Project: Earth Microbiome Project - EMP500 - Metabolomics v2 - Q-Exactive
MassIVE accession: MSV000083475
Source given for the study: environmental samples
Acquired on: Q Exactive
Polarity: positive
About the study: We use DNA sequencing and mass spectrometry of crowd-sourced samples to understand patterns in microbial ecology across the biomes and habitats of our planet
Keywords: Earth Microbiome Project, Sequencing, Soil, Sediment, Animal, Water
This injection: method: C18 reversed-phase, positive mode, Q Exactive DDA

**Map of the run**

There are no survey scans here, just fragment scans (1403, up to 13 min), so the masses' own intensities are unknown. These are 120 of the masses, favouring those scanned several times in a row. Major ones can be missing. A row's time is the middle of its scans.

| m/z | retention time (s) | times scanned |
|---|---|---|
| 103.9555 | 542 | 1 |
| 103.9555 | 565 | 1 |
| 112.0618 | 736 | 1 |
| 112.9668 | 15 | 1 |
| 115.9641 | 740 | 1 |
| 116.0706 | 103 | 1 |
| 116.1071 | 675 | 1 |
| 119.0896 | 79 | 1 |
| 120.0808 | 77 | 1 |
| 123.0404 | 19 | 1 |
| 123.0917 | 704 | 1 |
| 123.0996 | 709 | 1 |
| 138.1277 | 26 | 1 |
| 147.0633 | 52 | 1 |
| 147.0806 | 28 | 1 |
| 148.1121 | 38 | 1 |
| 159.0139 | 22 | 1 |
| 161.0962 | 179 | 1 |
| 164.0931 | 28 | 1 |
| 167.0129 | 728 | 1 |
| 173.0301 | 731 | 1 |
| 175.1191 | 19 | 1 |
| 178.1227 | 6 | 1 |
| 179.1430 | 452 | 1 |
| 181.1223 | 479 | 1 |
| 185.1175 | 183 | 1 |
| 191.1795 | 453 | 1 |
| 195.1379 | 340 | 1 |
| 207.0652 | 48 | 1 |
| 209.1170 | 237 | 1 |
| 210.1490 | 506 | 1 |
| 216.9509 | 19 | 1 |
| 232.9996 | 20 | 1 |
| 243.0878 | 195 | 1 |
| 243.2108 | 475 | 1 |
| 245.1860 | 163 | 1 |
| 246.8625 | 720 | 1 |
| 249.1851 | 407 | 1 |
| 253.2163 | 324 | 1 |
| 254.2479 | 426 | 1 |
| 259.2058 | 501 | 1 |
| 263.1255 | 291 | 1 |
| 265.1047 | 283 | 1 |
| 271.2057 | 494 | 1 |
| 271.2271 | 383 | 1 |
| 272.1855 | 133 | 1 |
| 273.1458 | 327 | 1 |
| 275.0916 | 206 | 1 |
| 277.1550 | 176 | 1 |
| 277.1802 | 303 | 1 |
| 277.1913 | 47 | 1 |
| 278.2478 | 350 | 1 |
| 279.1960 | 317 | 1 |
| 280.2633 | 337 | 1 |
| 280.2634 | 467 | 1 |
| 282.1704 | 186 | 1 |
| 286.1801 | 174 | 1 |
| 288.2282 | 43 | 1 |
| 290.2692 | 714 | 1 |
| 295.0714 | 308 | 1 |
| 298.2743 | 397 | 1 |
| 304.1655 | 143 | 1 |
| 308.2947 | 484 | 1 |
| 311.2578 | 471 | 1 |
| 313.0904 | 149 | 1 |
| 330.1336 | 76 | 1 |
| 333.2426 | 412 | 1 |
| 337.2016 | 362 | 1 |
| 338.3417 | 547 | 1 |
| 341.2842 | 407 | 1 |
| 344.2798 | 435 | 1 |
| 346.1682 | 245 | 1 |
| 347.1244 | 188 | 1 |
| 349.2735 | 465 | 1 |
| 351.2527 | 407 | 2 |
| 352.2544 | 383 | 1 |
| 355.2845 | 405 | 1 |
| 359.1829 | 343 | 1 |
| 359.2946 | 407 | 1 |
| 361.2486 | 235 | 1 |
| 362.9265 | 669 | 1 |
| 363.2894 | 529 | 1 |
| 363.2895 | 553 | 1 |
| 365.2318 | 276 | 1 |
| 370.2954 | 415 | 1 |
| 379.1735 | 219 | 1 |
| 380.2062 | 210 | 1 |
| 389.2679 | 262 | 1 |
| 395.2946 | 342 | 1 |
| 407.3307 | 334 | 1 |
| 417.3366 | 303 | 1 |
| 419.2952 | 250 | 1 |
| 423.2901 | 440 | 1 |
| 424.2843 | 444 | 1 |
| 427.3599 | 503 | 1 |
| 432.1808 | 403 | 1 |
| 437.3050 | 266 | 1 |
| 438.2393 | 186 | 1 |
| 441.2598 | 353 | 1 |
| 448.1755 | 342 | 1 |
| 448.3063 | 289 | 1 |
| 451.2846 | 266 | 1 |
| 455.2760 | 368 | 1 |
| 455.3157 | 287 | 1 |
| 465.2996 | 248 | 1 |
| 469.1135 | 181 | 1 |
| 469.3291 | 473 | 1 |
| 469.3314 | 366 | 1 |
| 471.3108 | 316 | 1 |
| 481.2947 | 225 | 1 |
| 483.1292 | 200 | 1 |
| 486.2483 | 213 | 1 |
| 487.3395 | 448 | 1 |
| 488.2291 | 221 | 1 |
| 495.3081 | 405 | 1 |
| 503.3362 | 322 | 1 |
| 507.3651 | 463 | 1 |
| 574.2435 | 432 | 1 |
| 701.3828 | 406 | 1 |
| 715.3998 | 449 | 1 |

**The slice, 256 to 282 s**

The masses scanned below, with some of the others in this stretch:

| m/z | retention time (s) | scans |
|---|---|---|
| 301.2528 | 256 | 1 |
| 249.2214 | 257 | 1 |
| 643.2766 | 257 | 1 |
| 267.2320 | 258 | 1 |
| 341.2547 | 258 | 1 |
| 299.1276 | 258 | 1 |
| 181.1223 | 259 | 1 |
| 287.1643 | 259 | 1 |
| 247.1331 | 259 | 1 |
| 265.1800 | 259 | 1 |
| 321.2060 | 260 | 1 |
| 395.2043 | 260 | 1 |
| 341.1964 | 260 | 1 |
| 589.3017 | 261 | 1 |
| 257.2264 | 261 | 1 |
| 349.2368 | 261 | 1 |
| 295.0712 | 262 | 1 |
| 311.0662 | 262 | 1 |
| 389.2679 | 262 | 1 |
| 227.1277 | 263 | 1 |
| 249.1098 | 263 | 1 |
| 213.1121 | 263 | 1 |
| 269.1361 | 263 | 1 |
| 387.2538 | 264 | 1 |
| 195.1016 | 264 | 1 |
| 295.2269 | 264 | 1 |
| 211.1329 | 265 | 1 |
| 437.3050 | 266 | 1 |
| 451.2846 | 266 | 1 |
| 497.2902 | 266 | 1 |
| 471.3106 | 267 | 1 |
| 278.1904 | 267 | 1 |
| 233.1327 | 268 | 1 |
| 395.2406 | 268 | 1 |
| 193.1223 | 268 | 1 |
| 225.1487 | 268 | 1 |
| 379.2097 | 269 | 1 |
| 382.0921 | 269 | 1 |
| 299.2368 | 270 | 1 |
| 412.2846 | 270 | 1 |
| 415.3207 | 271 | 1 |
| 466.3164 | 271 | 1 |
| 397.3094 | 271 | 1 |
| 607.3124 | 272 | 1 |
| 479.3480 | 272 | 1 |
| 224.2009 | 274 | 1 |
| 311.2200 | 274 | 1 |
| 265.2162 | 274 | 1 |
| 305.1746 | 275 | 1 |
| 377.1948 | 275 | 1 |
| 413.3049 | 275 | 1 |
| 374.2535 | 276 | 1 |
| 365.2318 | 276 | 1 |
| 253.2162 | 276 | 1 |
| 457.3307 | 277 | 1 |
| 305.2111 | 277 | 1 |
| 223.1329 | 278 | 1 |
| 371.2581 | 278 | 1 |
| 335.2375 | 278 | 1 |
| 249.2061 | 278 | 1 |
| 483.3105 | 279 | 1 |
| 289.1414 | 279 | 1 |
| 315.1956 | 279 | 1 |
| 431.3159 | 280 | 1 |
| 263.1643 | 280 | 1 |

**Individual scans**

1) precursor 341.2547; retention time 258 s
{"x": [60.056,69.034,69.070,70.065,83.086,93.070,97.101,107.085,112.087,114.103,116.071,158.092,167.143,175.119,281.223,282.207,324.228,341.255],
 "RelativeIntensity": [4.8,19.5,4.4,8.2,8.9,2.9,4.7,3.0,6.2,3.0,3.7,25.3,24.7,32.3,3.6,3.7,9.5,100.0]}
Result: C17H32N4O3, [M+H]+: FA 11:1 amide of arginine or an isomer (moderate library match). The chain is known only by its carbons and double bonds.
Assigned peaks: 83.086 = C6H11+; 93.070 = C7H9+; 97.101 = C7H13+; 107.085 = C8H11+; 112.087 = C5H10N3+; 114.103 = C5H12N3+; 116.071 = C5H10NO2+; 158.092 = C6H12N3O2+; 167.143 = C11H19O+; 175.119 = C6H15N4O2+; 281.223 = C16H29N2O2+ (CH4N2O lost); 282.207 = C16H28NO3+ (CH5N3 lost); 324.228 = C17H30N3O3+ (NH3 lost); 341.255 = C17H33N4O3+ (precursor)

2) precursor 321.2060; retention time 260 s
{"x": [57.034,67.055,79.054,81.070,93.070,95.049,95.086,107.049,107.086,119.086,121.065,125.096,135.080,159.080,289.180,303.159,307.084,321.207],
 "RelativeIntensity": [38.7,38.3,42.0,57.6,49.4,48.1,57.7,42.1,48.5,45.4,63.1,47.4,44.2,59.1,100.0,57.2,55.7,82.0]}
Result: Tentatively the lipid FA 18:5;O2 methyl ester (C19H28O4, [M+H]+). Estimated probability 0.66.
Assigned peaks: 57.034 = C3H5O+; 67.055 = C5H7+; 79.054 = C6H7+; 81.070 = C6H9+; 93.070 = C7H9+; 95.049 = C6H7O+; 95.086 = C7H11+; 107.049 = C7H7O+; 107.086 = C8H11+; 119.086 = C9H11+; 121.065 = C8H9O+; 125.096 = C8H13O+; 135.080 = C9H11O+; 159.080 = C11H11O+; 289.180 = C18H25O3+ (CH4O lost); 321.207 = C19H29O4+ (precursor)

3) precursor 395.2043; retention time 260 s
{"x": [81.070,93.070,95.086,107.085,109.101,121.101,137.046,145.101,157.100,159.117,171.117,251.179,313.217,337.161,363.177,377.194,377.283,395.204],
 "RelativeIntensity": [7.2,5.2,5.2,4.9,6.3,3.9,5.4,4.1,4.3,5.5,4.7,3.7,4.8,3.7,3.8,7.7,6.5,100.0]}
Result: Tentative composition C19H32NaO7+. This ion alone may not settle the call. Estimated probability 0.90.
Assigned peaks: 81.070 = C6H9+; 93.070 = C7H9+; 95.086 = C7H11+; 107.085 = C8H11+; 109.101 = C8H13+; 157.100 = C12H13+; 159.117 = C12H15+; 171.117 = C13H15+; 337.161 = C16H26NaO6+ (C3H6O lost); 377.194 = C19H30NaO6+ (H2O lost); 395.204 = C19H32NaO7+ (precursor)

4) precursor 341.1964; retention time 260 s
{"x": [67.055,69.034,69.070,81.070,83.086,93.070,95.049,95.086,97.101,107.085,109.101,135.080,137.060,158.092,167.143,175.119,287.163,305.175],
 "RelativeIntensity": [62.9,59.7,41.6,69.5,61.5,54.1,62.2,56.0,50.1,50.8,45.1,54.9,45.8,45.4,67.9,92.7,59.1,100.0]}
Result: Precursor loses 2 H2O to 305.175. Fragments with one fitting formula: 167.143 C11H19O+, 158.092 C6H12N3O2+, 137.060 C8H9O2+, 135.080 C9H11O+, 109.101 C8H13+, 107.085 C8H11+, 97.101 C7H13+, 95.086 C7H11+, 95.049 C6H7O+, 93.070 C7H9+, 83.086 C6H11+, 81.070 C6H9+, 69.070 C5H9+, 69.034 C4H5O+, 67.055 C5H7+.

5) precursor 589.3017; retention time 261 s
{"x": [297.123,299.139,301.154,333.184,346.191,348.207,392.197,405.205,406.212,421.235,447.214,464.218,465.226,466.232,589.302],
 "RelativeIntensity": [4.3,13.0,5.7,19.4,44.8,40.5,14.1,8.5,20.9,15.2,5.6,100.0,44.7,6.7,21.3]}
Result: Ion C33H41N4O6+, likely [M+H]+ of C33H40N4O6; structure open. Estimated probability 0.85.
Candidates for C33H40N4O6 [M+H]+, with the chance of each: CC=C1C(=CC2=NC(=Cc3[nH]c(CC4NC(=O)C(CC)=C4C)c(C)c3CCC(=O)O)C(CCC(=O)O)=C2C)NC(=O)C1C (in silico): 0.10; other: 0.90
Assigned peaks: 297.123 = C17H17N2O3+; 299.139 = C17H19N2O3+; 301.154 = C17H21N2O3+; 333.184 = C21H23N3O+•; 346.191 = C22H24N3O+; 348.207 = C22H26N3O+; 392.197 = C23H26N3O3+; 406.212 = C24H28N3O3+; 421.235 = C25H31N3O3+•; 464.218 = C26H30N3O5+; 465.226 = C26H31N3O5+•; 589.302 = C33H41N4O6+ (precursor)

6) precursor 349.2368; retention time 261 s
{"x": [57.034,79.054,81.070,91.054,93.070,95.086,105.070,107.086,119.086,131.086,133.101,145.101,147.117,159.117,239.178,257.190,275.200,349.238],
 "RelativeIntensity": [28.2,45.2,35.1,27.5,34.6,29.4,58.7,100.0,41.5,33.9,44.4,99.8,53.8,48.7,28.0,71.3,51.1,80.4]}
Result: Tentatively the lipid MG 18:4;O (C21H34O5, [M+H-H2O]+). Estimated probability 0.56.
Assigned peaks: 57.034 = C3H5O+; 79.054 = C6H7+; 81.070 = C6H9+; 91.054 = C7H7+; 93.070 = C7H9+; 95.086 = C7H11+; 105.070 = C8H9+; 107.086 = C8H11+; 119.086 = C9H11+; 159.117 = C12H15+; 257.190 = C18H25O+ (C3H8O3 lost); 275.200 = C18H27O2+ (C3H6O2 lost); 349.238 = C21H33O4+ (precursor)

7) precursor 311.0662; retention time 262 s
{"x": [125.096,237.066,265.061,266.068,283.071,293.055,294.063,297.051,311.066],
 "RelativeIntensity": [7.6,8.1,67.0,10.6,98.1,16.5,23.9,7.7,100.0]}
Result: Ion C16H11N2O5+, likely [M+H]+ of C16H10N2O5; structure open. Estimated probability 0.83.
Assigned peaks: 237.066 = C14H9N2O2+ (C2H2O3 lost); 265.061 = C15H9N2O3+ (CH2O2 lost); 266.068 = C15H10N2O3+•; 283.071 = C15H11N2O4+ (CO lost); 293.055 = C16H9N2O4+ (H2O lost); 294.063 = C16H10N2O4+•; 297.051 = C15H9N2O5+ (CH2 lost); 311.066 = C16H11N2O5+ (precursor)

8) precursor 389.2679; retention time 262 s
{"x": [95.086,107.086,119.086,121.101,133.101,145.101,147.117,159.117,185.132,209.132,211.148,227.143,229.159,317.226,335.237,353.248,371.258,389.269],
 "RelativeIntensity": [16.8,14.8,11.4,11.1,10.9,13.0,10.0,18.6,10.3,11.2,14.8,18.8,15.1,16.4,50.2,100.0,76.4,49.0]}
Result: Ion C24H37O4+, likely [M+H-2H2O]+ of C24H40O6; structure open. Estimated probability 0.83.
Candidates, with the chance of each: 3beta,7alpha,12alpha-Trihydroxychol-5-en-24-oic Acid, CC(CCC(=O)O)C1CCC2C3C(O)C=C4CC(O)CCC4(C)C3CC(O)C12C as [M+H-H2O]+: 0.11; CC(CCC(=O)O)C1CCC2C3C(O)C(O)C4CC(O)CCC4(C)C3CC(O)C12C as [M+H-2H2O]+: 0.05; CC(CCC(=O)O)C1CCC2C3C(=O)C(O)C4CC(O)CCC4(C)C3CCC12C as [M+H-H2O]+: 0.04; other: 0.80
Assigned peaks: 95.086 = C7H11+; 107.086 = C8H11+; 119.086 = C9H11+; 159.117 = C12H15+; 185.132 = C14H17+; 209.132 = C16H17+; 211.148 = C16H19+; 227.143 = C16H19O+; 229.159 = C16H21O+; 317.226 = C24H29+; 335.237 = C24H31O+ (3 H2O lost); 353.248 = C24H33O2+ (2 H2O lost); 371.258 = C24H35O3+ (H2O lost); 389.269 = C24H37O4+ (precursor)

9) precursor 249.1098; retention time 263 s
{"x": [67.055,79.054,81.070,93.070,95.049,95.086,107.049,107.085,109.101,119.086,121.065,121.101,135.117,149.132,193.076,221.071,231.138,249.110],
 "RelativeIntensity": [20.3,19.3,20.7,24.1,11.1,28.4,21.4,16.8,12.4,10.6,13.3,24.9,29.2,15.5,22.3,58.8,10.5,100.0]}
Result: Ion C12H18NaO4+, likely [M+Na]+ of C12H18O4; structure open. This ion alone may not settle the call. Estimated probability 0.76.
Assigned peaks: 67.055 = C5H7+; 79.054 = C6H7+; 81.070 = C6H9+; 93.070 = C7H9+; 95.049 = C6H7O+; 95.086 = C7H11+; 107.049 = C7H7O+; 107.085 = C8H11+; 109.101 = C8H13+; 119.086 = C9H11+; 121.065 = C8H9O+; 249.110 = C12H18NaO4+ (precursor)

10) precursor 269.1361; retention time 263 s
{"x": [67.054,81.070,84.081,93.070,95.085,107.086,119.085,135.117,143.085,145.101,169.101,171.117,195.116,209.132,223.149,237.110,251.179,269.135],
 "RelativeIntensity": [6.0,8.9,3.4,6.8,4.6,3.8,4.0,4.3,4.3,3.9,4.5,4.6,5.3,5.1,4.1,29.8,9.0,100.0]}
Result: Precursor loses CH4O to 237.110. Fragments with one fitting formula: 171.117 C13H15+, 169.101 C13H13+, 143.085 C11H11+, 119.085 C9H11+, 107.086 C8H11+, 95.085 C7H11+, 93.070 C7H9+, 84.081 C5H10N+, 81.070 C6H9+, 67.054 C5H7+.

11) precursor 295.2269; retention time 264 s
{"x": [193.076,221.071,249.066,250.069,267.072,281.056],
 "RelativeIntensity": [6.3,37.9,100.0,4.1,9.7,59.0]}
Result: The ion is C18H31O3+. A better scan would help confirm this. Much of the strong signal is not assigned to this ion.

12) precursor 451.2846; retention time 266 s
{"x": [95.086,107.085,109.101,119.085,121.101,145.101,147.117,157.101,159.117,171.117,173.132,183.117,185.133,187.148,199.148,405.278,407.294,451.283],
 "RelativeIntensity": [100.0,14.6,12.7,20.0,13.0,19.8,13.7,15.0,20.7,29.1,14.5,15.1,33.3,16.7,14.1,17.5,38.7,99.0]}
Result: The ion is C29H39O4+. Estimated probability 0.98.
Assigned peaks: 95.086 = C7H11+; 107.085 = C8H11+; 109.101 = C8H13+; 119.085 = C9H11+; 157.101 = C12H13+; 159.117 = C12H15+; 171.117 = C13H15+; 173.132 = C13H17+; 183.117 = C14H15+; 185.133 = C14H17+; 187.148 = C14H19+; 199.148 = C15H19+; 405.278 = C28H37O2+ (CH2O2 lost); 407.294 = C28H39O2+ (CO2 lost); 451.283 = C29H39O4+ (precursor)

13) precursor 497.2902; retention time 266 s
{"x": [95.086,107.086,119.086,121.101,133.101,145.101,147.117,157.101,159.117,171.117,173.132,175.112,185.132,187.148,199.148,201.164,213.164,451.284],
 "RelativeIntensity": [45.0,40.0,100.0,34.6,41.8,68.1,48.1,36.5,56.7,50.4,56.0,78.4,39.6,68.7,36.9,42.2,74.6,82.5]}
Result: The ion is C30H41O6+. Estimated probability 0.97.
Assigned peaks: 95.086 = C7H11+; 107.086 = C8H11+; 119.086 = C9H11+; 157.101 = C12H13+; 159.117 = C12H15+; 171.117 = C13H15+; 173.132 = C13H17+; 175.112 = C12H15O+; 185.132 = C14H17+; 187.148 = C14H19+; 199.148 = C15H19+; 201.164 = C15H21+; 213.164 = C16H21+; 451.284 = C29H39O4+ (CH2O2 lost)

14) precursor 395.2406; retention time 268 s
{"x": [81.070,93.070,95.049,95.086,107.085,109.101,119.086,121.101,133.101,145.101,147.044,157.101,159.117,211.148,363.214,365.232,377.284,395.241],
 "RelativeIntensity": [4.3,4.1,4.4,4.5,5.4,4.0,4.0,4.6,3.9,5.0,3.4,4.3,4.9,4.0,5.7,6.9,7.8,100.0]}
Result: Tentative composition C20H36NaO6+. This ion alone may not settle the call. Estimated probability 0.89.
Assigned peaks: 81.070 = C6H9+; 93.070 = C7H9+; 95.049 = C6H7O+; 95.086 = C7H11+; 107.085 = C8H11+; 109.101 = C8H13+; 119.086 = C9H11+; 147.044 = C9H7O2+; 157.101 = C12H13+; 159.117 = C12H15+; 211.148 = C16H19+; 363.214 = C19H32NaO5+ (CH4O lost); 395.241 = C20H36NaO6+ (precursor)

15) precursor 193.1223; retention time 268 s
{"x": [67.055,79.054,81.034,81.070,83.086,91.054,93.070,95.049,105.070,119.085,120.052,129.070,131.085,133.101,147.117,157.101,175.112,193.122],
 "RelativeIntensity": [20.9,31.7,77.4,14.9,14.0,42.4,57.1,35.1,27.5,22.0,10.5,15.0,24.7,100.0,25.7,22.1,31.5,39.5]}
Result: The ion is C12H17O2+. Possibly formed in the source. Estimated probability 1.00.
Assigned peaks: 67.055 = C5H7+; 79.054 = C6H7+; 81.034 = C5H5O+; 81.070 = C6H9+; 83.086 = C6H11+; 91.054 = C7H7+; 93.070 = C7H9+; 95.049 = C6H7O+ (C6H10O lost); 105.070 = C8H9+ (C4H8O2 lost); 119.085 = C9H11+ (C3H6O2 lost); 129.070 = C10H9+; 157.101 = C12H13+ (2 H2O lost); 175.112 = C12H15O+ (H2O lost); 193.122 = C12H17O2+ (precursor)

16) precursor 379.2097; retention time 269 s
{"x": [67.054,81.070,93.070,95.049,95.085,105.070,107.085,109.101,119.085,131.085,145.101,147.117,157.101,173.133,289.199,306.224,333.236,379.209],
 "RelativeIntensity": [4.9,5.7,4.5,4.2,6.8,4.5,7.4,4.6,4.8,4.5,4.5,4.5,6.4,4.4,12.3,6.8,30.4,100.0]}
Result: Tentative composition C19H32NaO6+. This ion alone may not settle the call. Estimated probability 0.78.
Assigned peaks: 67.054 = C5H7+; 81.070 = C6H9+; 93.070 = C7H9+; 95.049 = C6H7O+; 95.085 = C7H11+; 105.070 = C8H9+; 107.085 = C8H11+; 109.101 = C8H13+; 119.085 = C9H11+; 157.101 = C12H13+; 173.133 = C13H17+; 379.209 = C19H32NaO6+ (precursor)

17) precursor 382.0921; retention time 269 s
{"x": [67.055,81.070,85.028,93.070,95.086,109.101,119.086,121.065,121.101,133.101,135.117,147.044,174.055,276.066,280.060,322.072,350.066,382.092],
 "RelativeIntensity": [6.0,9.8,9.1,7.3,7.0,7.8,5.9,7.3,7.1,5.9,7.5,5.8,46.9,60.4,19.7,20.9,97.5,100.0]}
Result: Ion C20H16NO7+, likely [M+H]+ of C20H15NO7; structure open. Estimated probability 0.73.
Assigned peaks: 67.055 = C5H7+; 81.070 = C6H9+; 85.028 = C4H5O2+; 93.070 = C7H9+; 121.065 = C8H9O+; 147.044 = C9H7O2+; 174.055 = C10H8NO2+; 276.066 = C17H10NO3+; 280.060 = C16H10NO4+; 322.072 = C18H12NO5+ (C2H4O2 lost); 350.066 = C19H12NO6+ (CH4O lost); 382.092 = C20H16NO7+ (precursor)

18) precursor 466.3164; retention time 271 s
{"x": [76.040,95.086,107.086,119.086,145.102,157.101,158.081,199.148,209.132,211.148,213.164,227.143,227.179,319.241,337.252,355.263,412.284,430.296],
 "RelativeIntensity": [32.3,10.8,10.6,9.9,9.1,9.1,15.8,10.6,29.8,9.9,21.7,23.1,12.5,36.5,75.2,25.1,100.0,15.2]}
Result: [M+H]+ of glycocholic acid (C26H43NO6); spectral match. CC(CCC(=O)NCC(=O)O)C1CCC2C3C(O)CC4CC(O)CCC4(C)C3CC(O)C12C.
Assigned peaks: 76.040 = C2H6NO2+; 95.086 = C7H11+; 107.086 = C8H11+; 119.086 = C9H11+; 157.101 = C12H13+; 158.081 = C7H12NO3+ (*C(C)CCC(=O)NCC(=O)O); 199.148 = C15H19+; 209.132 = C16H17+; 211.148 = C16H19+; 213.164 = C16H21+; 227.143 = C16H19O+; 227.179 = C17H23+; 337.252 = C24H33O+; 355.263 = C24H35O2+; 412.284 = C26H38NO3+ (3 H2O lost); 430.296 = C26H40NO4+ (2 H2O lost)

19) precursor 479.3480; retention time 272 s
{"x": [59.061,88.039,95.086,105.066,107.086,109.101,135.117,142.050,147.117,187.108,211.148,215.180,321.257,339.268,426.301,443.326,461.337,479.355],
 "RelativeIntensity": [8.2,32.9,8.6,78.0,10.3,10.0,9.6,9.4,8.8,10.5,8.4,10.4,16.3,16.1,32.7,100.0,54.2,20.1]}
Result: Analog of Asn-UDCA (CC(CCC(=O)NC(CC(N)=O)C(=O)O)C1CCC2C3C(O)CC4CC(O)CCC4(C)C3CCC12C); mass difference -27.9949, -CO. That gives C27H46N2O5 ([M+H]+). The formula is firmer than the structure.
Assigned peaks: 59.061 = C2H7N2+; 88.039 = C3H6NO2+; 95.086 = C7H11+; 105.066 = C3H9N2O2+; 107.086 = C8H11+; 109.101 = C8H13+; 187.108 = C8H15N2O3+; 211.148 = C16H19+; 215.180 = C16H23+; 321.257 = C24H33+; 339.268 = C24H35O+; 426.301 = C27H40NO3+ (2 H2O + NH3 lost); 443.326 = C27H43N2O3+ (2 H2O lost); 461.337 = C27H45N2O4+ (H2O lost)

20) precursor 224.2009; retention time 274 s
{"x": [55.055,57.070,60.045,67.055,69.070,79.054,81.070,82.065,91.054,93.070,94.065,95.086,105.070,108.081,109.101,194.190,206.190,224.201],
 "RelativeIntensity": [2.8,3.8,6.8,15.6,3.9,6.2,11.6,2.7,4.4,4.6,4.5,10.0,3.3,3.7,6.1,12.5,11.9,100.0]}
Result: The ion is C14H26NO+. Estimated probability 1.00.
Assigned peaks: 55.055 = C4H7+; 57.070 = C4H9+; 60.045 = C2H6NO+; 67.055 = C5H7+; 69.070 = C5H9+; 79.054 = C6H7+; 81.070 = C6H9+; 82.065 = C5H8N+; 91.054 = C7H7+; 93.070 = C7H9+; 94.065 = C6H8N+; 95.086 = C7H11+; 105.070 = C8H9+; 108.081 = C7H10N+; 109.101 = C8H13+; 194.190 = C13H24N+ (CH2O lost); 206.190 = C14H24N+ (H2O lost); 224.201 = C14H26NO+ (precursor)

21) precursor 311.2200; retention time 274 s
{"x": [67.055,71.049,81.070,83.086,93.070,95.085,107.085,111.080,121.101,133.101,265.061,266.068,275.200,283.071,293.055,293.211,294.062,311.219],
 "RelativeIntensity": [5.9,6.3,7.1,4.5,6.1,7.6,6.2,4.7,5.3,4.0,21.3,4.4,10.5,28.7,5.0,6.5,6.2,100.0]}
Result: Fragments with one fitting formula: 111.080 C7H11O+, 107.085 C8H11+, 95.085 C7H11+, 93.070 C7H9+, 83.086 C6H11+, 81.070 C6H9+, 71.049 C4H7O+, 67.055 C5H7+.

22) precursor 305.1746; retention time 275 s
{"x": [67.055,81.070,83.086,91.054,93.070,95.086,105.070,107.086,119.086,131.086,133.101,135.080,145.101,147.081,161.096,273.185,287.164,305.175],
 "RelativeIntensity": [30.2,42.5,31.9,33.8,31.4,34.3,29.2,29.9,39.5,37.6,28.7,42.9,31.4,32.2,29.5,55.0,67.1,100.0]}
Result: The ion is C18H25O4+. Estimated probability 1.00.
Assigned peaks: 67.055 = C5H7+; 81.070 = C6H9+; 83.086 = C6H11+; 91.054 = C7H7+; 93.070 = C7H9+; 95.086 = C7H11+; 105.070 = C8H9+; 107.086 = C8H11+; 119.086 = C9H11+; 135.080 = C9H11O+; 147.081 = C10H11O+; 161.096 = C11H13O+; 287.164 = C18H23O3+ (H2O lost); 305.175 = C18H25O4+ (precursor)

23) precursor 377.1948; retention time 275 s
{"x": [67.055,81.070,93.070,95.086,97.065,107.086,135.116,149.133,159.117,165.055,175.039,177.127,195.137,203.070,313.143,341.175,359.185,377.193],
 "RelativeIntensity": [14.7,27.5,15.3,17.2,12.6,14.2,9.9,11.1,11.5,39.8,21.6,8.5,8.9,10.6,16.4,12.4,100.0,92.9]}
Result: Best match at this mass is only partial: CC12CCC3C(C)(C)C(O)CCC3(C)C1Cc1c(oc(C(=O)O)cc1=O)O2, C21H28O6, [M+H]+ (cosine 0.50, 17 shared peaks). Formula candidates: C20H26N4NaO2+ 0.13. Precursor loses H2O to 359.185. Fragments with one fitting formula: 159.117 C12H15+, 149.133 C11H17+, 107.086 C8H11+, 97.065 C6H9O+, 95.086 C7H11+, 93.070 C7H9+, 81.070 C6H9+, 67.055 C5H7+.

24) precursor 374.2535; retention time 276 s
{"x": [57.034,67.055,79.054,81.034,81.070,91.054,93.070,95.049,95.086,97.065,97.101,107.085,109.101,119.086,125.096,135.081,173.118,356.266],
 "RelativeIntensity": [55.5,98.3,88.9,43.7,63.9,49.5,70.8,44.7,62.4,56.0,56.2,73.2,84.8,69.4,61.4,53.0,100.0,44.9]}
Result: Tentative composition C19H36NO6+. Estimated probability 0.54.
Assigned peaks: 57.034 = C3H5O+; 67.055 = C5H7+; 79.054 = C6H7+; 81.034 = C5H5O+; 81.070 = C6H9+; 91.054 = C7H7+; 93.070 = C7H9+; 95.049 = C6H7O+; 95.086 = C7H11+; 97.065 = C6H9O+; 97.101 = C7H13+; 107.085 = C8H11+; 109.101 = C8H13+; 119.086 = C9H11+; 125.096 = C8H13O+; 135.081 = C9H11O+; 173.118 = C9H17O3+

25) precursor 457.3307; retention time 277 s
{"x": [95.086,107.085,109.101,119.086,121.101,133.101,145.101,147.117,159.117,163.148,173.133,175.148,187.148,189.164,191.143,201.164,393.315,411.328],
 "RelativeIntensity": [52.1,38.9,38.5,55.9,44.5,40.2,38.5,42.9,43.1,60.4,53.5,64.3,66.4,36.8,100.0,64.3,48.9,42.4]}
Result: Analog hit: Asiatic Acid | CC1CCC2(C(=O)O)CCC3(C)C(=CCC4C5(C)CC(O)C(O)C(C)(CO)C5CCC43C)C2C1C | [M+H-H2O]+ | delta -14.0157 | -CH2. Ion formula C29H45O4+. The formula is firmer than the structure.
Assigned peaks: 95.086 = C7H11+; 107.085 = C8H11+; 109.101 = C8H13+; 119.086 = C9H11+; 159.117 = C12H15+; 163.148 = C12H19+; 173.133 = C13H17+; 175.148 = C13H19+; 187.148 = C14H19+; 189.164 = C14H21+; 191.143 = C13H19O+; 201.164 = C15H21+; 393.315 = C28H41O+ (CH2O2 + H2O lost)

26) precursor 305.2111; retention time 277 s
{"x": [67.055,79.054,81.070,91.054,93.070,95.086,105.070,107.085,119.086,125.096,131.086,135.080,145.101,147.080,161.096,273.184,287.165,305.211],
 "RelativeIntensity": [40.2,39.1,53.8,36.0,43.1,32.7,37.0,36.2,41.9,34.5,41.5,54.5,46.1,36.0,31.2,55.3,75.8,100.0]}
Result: The ion is C19H29O3+. Estimated probability 1.00.
Assigned peaks: 67.055 = C5H7+; 79.054 = C6H7+; 81.070 = C6H9+; 91.054 = C7H7+; 93.070 = C7H9+; 95.086 = C7H11+; 105.070 = C8H9+; 107.085 = C8H11+; 119.086 = C9H11+; 125.096 = C8H13O+; 135.080 = C9H11O+; 147.080 = C10H11O+; 161.096 = C11H13O+; 273.184 = C18H25O2+ (CH4O lost); 305.211 = C19H29O3+ (precursor)

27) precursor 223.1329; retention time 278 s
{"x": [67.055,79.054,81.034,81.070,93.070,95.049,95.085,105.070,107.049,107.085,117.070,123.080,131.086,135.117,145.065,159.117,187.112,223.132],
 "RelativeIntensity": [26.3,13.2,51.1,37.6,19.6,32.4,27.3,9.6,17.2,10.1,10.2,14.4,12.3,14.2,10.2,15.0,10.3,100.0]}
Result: The ion is C13H19O3+. Estimated probability 1.00.
Assigned peaks: 67.055 = C5H7+; 79.054 = C6H7+; 81.034 = C5H5O+; 81.070 = C6H9+; 93.070 = C7H9+; 95.049 = C6H7O+; 95.085 = C7H11+; 105.070 = C8H9+; 107.049 = C7H7O+; 107.085 = C8H11+; 117.070 = C9H9+; 123.080 = C8H11O+; 145.065 = C10H9O+; 159.117 = C12H15+ (CH2O2 + H2O lost); 187.112 = C13H15O+ (2 H2O lost); 223.132 = C13H19O3+ (precursor)

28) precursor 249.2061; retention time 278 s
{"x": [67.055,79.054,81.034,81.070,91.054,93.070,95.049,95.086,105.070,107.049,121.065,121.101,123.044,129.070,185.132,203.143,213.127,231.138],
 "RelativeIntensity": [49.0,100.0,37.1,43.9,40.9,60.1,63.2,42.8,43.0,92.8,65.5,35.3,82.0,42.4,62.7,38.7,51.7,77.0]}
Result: Tentative composition C13H29O4+. A better scan would help confirm this.

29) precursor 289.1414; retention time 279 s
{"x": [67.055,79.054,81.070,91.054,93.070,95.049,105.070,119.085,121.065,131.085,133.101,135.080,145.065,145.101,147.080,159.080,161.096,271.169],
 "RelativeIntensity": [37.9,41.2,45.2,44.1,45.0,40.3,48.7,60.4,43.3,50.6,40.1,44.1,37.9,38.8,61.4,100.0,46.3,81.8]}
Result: Ion C15H22NaO4+, likely [M+Na]+ of C15H22O4; structure open. This ion alone may not settle the call. Estimated probability 0.73.
Assigned peaks: 67.055 = C5H7+; 79.054 = C6H7+; 81.070 = C6H9+; 91.054 = C7H7+; 93.070 = C7H9+; 95.049 = C6H7O+; 105.070 = C8H9+; 119.085 = C9H11+; 121.065 = C8H9O+; 135.080 = C9H11O+; 145.065 = C10H9O+; 147.080 = C10H11O+; 159.080 = C11H11O+; 161.096 = C11H13O+

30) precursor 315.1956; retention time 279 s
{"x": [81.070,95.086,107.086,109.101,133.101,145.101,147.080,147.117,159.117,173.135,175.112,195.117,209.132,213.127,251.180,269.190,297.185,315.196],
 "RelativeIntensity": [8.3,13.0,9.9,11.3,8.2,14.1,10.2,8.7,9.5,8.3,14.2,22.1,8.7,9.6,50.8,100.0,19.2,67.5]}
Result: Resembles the [M+H-H2O]+ spectrum of 7-hydroxy-1,4a-dimethyl-9-oxo-7-propan-2-yl-2,3,4,4b,5,6,10,10a-octahydrophenanthrene-1-carboxylic acid (CC(C)C1(O)C=C2C(=O)CC3C(C)(C(=O)O)CCCC3(C)C2CC1, m/z 317.2111); the precursor differs by -H2. Ion formula C20H27O3+. The formula is firmer than the structure.
Assigned peaks: 81.070 = C6H9+; 95.086 = C7H11+; 107.086 = C8H11+; 109.101 = C8H13+; 147.080 = C10H11O+; 159.117 = C12H15+; 175.112 = C12H15O+; 195.117 = C15H15+; 209.132 = C16H17+; 213.127 = C15H17O+; 251.180 = C19H23+ (CH2O2 + H2O lost); 269.190 = C19H25O+ (CH2O2 lost); 297.185 = C20H25O2+ (H2O lost); 315.196 = C20H27O3+ (precursor)

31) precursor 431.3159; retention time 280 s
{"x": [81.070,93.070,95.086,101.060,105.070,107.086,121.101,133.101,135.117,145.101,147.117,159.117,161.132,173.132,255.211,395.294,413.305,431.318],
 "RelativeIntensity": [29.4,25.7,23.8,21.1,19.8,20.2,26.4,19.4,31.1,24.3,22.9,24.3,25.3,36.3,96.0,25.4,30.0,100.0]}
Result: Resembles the [M+H-H2O]+ spectrum of Tigogenin (CC1CCC2(OC1)OC1CC3C4CCC5CC(O)CCC5(C)C4CCC3(C)C1C2C, m/z 399.3258); the precursor differs by +O2. Ion formula C27H43O4+. Suggests two more oxygens. The link is tentative.
Assigned peaks: 81.070 = C6H9+; 93.070 = C7H9+; 95.086 = C7H11+; 101.060 = C5H9O2+; 105.070 = C8H9+; 107.086 = C8H11+; 159.117 = C12H15+; 161.132 = C12H17+; 173.132 = C13H17+; 255.211 = C19H27+; 413.305 = C27H41O3+ (H2O lost); 431.318 = C27H43O4+ (precursor)

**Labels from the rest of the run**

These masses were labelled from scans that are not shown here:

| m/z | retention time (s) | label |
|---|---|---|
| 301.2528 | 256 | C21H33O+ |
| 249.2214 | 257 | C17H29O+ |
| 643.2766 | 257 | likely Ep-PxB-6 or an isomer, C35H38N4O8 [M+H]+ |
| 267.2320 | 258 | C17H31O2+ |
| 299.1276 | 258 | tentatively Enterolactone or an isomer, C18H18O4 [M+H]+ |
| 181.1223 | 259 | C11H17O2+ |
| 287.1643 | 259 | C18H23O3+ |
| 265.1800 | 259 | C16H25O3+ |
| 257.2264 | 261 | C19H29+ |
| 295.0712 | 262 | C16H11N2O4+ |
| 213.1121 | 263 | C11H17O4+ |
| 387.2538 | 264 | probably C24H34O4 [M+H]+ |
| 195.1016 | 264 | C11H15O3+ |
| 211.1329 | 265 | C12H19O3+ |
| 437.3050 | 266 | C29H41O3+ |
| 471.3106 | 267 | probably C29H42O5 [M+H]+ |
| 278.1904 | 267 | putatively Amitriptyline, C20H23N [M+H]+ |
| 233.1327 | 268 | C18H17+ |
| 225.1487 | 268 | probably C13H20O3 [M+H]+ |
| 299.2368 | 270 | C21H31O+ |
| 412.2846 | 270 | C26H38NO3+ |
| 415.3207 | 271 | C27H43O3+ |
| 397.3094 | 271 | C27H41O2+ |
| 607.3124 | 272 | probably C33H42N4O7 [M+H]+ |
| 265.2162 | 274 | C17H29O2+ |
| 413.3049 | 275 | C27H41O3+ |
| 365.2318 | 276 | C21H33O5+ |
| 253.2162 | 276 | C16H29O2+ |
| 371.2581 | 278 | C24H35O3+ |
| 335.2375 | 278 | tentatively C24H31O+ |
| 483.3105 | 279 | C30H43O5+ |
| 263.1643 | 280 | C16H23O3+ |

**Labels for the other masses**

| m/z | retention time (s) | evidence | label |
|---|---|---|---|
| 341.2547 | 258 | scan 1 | tentatively FA 11:1 amide of arginine or an isomer, C17H32N4O3 [M+H]+ |
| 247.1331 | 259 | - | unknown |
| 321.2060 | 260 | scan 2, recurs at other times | tentatively FA 18:5;O2 methyl ester, C19H28O4 [M+H]+ (perhaps background, or a peak's tail) |
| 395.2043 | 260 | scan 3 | tentatively C19H32NaO7+ |
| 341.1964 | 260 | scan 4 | unknown |
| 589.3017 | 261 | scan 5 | probably C33H40N4O6 [M+H]+ |
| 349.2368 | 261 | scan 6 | tentatively MG 18:4;O, C21H34O5 [M+H-H2O]+ |
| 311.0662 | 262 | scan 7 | probably C16H10N2O5 [M+H]+ |
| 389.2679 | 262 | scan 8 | probably C24H40O6 [M+H-2H2O]+ |
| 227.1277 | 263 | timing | probably [M+H]+ of the molecule that gives 249.1098 (C12H18O4) |
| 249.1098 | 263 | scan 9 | probably C12H18O4 [M+Na]+ |
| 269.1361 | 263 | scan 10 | unknown |
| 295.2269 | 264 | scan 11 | probably C18H31O3+ (the spectrum may be mixed) |
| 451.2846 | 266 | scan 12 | C29H39O4+ |
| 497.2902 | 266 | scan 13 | C30H41O6+ |
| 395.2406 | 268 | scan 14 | tentatively C20H36NaO6+ |
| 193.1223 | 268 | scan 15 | C12H17O2+ |
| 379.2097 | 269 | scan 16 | tentatively C19H32NaO6+ |
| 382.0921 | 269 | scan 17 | probably C20H15NO7 [M+H]+ |
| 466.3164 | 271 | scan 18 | putatively glycocholic acid, C26H43NO6 [M+H]+ |
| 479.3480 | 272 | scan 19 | probably C27H46N2O5 [M+H]+ |
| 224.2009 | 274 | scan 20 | C14H26NO+ |
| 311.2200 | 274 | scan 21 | unknown |
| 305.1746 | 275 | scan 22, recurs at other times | C18H25O4+ (perhaps background, or a peak's tail) |
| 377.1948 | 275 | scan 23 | unknown |
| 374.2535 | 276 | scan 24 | tentatively C19H36NO6+ |
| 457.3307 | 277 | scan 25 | C29H45O4+ |
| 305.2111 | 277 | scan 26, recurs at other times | C19H29O3+ (perhaps background, or a peak's tail) |
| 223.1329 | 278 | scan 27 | C13H19O3+ |
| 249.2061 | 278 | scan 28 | tentatively C13H29O4+ |
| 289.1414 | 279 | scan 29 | probably C15H22O4 [M+Na]+ |
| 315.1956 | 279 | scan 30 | C20H27O3+ |
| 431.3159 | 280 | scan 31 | C27H43O4+ |

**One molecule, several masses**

- At 263 s, 2 masses probably come from one molecule, C12H18O4: 249.1098 [M+Na]+ and 227.1277 [M+H]+.